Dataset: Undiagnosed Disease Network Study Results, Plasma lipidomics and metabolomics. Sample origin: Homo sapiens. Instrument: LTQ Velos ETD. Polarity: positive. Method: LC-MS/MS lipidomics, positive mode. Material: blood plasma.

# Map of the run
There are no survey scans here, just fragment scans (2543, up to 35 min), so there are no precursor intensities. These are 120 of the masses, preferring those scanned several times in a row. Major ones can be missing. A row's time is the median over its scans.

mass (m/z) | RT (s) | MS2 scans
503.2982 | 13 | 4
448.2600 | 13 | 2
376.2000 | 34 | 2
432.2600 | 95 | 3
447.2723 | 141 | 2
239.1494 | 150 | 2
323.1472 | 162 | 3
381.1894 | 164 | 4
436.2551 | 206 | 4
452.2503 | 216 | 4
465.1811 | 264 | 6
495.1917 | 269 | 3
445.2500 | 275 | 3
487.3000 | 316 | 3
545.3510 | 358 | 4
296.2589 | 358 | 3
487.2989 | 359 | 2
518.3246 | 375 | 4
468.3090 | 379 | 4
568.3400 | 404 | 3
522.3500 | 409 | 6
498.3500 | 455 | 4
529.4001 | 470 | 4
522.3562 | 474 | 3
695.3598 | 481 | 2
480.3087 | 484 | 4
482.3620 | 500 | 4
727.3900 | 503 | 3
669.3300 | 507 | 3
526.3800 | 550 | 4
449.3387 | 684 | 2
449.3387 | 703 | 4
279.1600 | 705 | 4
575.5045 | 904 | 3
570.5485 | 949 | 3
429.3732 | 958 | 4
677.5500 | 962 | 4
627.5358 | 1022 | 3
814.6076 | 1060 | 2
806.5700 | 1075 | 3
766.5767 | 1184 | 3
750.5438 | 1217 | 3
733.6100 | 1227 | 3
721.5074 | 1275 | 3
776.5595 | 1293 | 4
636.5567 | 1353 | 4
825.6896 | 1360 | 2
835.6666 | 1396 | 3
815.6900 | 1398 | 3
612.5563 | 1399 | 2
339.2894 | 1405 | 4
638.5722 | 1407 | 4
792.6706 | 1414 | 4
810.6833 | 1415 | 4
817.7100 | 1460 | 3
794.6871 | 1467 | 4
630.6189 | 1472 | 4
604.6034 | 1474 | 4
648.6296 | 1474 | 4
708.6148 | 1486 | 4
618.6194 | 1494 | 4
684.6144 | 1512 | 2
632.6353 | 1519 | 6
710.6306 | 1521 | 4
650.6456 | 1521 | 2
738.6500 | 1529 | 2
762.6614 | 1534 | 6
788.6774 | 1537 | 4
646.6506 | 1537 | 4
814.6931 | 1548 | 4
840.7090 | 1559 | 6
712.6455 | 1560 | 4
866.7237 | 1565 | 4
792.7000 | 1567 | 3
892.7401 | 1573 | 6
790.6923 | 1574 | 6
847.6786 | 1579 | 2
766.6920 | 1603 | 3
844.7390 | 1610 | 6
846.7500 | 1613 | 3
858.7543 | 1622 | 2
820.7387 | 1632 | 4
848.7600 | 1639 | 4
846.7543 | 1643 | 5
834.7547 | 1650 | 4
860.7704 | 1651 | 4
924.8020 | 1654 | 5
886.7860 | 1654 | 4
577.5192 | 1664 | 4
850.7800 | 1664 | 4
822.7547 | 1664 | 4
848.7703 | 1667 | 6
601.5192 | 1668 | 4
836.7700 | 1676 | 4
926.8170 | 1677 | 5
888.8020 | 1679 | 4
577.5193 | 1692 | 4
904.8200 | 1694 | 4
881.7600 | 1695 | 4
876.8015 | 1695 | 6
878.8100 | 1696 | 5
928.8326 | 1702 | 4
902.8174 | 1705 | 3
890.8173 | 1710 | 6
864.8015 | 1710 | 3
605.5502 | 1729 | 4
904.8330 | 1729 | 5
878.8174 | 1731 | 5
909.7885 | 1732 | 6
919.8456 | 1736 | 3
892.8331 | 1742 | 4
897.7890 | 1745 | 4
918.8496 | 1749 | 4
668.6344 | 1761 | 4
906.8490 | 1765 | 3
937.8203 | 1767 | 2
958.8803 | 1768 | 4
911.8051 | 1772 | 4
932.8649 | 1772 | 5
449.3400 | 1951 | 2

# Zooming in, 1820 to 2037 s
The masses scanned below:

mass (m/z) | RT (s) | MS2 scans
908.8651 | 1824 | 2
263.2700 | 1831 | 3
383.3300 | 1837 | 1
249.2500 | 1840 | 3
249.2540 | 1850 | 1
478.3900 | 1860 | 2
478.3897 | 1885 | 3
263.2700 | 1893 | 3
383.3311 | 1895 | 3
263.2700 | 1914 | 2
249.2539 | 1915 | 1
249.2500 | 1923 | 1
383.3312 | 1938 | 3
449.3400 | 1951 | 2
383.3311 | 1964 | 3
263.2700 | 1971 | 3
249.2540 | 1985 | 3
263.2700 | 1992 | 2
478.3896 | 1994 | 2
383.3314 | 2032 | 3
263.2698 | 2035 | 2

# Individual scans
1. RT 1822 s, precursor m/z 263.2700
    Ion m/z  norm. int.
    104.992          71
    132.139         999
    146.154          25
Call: Best ion formula, uncertain: C14H35N2O2+. (p = 0.74).
Assigned peaks: m/z 132.139 C7H18NO+

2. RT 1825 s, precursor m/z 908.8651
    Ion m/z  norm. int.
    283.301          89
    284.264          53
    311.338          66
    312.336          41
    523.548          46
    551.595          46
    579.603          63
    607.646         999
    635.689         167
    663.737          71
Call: Best ion formula, uncertain: C57H114NO6+.

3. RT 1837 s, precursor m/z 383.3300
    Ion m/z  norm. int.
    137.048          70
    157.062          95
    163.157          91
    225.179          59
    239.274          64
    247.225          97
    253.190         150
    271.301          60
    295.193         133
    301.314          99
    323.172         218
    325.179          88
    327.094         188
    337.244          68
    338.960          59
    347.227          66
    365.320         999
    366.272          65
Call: Ranked ion formulas (unconfirmed): C27H43O+ 0.48. Neutral losses: H2O to 365.320.

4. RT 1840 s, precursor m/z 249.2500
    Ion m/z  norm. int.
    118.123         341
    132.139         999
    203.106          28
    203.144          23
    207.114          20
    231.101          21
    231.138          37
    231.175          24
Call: Unassigned.

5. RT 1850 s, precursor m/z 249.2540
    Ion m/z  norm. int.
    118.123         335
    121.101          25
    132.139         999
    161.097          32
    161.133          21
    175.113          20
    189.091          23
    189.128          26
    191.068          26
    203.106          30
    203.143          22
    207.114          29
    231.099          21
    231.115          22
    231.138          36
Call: Low-mass fragments fit 132.139 C7H18NO+, 118.123 C6H16NO+.

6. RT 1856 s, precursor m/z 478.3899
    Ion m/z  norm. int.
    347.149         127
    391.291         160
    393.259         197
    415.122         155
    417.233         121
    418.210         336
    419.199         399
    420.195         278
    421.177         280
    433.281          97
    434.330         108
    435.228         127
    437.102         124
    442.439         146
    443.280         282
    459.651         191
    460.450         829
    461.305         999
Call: Best ion formula, uncertain: C29H52NO4+. This scan alone may not settle the call.

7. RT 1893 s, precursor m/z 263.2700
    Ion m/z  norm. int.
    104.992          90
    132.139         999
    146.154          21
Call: Best ion formula, uncertain: C14H35N2O2+. (p = 0.74).
Assigned peaks: m/z 132.139 C7H18NO+

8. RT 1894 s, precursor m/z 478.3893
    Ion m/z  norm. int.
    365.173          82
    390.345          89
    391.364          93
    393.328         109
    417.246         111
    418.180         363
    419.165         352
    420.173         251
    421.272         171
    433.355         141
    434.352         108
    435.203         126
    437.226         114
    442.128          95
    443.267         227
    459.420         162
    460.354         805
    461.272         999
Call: Best ion formula, uncertain: C29H52NO4+. This scan alone may not settle the call.

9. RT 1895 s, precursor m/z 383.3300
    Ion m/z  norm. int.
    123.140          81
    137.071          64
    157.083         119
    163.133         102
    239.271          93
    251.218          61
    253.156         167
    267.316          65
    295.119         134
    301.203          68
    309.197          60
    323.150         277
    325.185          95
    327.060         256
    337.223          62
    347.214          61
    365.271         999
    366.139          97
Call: Low-mass fragments fit 163.133 C8H19O3+, 137.071 C7H9N2O+.

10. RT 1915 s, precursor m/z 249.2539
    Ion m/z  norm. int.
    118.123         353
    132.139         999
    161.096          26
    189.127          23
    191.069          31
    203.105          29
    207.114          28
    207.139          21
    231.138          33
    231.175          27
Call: Low-mass fragments fit 132.139 C7H18NO+, 118.123 C6H16NO+.

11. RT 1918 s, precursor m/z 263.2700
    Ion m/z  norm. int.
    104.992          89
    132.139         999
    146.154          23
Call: Best ion formula, uncertain: C14H35N2O2+. (p = 0.74).
Assigned peaks: m/z 132.139 C7H18NO+

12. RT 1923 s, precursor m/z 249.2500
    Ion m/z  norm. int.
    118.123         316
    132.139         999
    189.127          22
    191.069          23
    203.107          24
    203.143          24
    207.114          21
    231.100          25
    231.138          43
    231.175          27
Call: Not annotated.

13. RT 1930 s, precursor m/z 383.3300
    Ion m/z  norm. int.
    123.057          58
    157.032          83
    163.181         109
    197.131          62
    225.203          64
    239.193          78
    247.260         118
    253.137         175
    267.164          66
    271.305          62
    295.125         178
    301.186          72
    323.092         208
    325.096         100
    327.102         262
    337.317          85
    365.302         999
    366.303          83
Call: Best ion formula, uncertain: C27H43O+. This scan alone may not settle the call.

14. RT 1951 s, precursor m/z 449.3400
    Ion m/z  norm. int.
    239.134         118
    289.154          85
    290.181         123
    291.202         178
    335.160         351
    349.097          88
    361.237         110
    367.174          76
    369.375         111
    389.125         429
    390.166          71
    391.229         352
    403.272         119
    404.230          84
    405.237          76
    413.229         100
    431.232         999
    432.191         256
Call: Best ion formula, uncertain: C26H45N2O4+. This scan alone may not settle the call.

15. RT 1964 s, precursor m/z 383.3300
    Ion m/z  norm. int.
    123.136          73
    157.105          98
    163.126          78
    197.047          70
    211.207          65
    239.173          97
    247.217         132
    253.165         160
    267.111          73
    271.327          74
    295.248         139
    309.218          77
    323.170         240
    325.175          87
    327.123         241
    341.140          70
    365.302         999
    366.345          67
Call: Best ion formula, uncertain: C27H43O+. This scan alone may not settle the call.

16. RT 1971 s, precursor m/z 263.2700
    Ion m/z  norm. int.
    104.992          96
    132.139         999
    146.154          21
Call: Best ion formula, uncertain: C14H35N2O2+. (p = 0.74).
Assigned peaks: m/z 132.139 C7H18NO+

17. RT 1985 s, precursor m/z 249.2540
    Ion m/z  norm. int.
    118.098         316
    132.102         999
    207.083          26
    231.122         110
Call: Not annotated.

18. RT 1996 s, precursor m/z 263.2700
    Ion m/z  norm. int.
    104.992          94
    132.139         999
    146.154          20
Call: Best ion formula, uncertain: C14H35N2O2+. (p = 0.74).
Assigned peaks: m/z 132.139 C7H18NO+

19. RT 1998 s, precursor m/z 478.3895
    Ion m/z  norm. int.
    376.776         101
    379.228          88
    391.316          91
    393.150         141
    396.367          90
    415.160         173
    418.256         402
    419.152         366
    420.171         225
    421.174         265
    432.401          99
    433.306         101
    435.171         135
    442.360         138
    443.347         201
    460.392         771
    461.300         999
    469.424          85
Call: Best ion formula, uncertain: C29H52NO4+.

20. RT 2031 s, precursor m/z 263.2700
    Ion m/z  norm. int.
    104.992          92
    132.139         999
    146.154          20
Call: Best ion formula, uncertain: C14H35N2O2+. (p = 0.74).
Assigned peaks: m/z 132.139 C7H18NO+

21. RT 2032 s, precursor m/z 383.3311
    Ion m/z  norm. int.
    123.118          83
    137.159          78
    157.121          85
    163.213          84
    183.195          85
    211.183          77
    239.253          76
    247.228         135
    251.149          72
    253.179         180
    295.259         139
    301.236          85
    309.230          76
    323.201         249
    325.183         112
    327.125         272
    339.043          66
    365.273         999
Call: Best ion formula, uncertain: C27H43O+. This scan alone may not settle the call.

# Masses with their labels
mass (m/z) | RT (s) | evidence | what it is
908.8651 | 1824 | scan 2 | tentatively C57H114NO6+
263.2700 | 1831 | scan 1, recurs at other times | tentatively C14H35N2O2+ (perhaps background, or a peak's tail)
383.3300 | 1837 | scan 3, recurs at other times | unlabelled (perhaps background, or a peak's tail)
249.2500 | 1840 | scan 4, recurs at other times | unlabelled (perhaps background, or a peak's tail)
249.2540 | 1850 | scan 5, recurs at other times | unlabelled (perhaps background, or a peak's tail)
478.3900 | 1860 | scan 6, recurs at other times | tentatively C29H52NO4+ (perhaps background, or a peak's tail)
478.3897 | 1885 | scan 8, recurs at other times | tentatively C29H52NO4+ (perhaps background, or a peak's tail)
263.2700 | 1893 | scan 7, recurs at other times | tentatively C14H35N2O2+ (perhaps background, or a peak's tail)
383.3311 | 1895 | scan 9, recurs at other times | unlabelled (perhaps background, or a peak's tail)
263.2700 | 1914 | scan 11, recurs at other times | tentatively C14H35N2O2+ (perhaps background, or a peak's tail)
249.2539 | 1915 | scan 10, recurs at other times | unlabelled (perhaps background, or a peak's tail)
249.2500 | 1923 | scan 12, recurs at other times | unlabelled (perhaps background, or a peak's tail)
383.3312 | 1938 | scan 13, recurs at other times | tentatively C27H43O+ (perhaps background, or a peak's tail)
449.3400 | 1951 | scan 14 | tentatively C26H45N2O4+
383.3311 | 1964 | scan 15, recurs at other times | tentatively C27H43O+ (perhaps background, or a peak's tail)
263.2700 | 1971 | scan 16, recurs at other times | tentatively C14H35N2O2+ (perhaps background, or a peak's tail)
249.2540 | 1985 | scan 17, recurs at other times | unlabelled (perhaps background, or a peak's tail)
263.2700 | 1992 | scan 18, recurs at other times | tentatively C14H35N2O2+ (perhaps background, or a peak's tail)
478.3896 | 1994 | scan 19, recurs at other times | tentatively C29H52NO4+ (perhaps background, or a peak's tail)
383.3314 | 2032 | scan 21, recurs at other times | tentatively C27H43O+ (perhaps background, or a peak's tail)
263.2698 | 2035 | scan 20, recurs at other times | tentatively C14H35N2O2+ (perhaps background, or a peak's tail)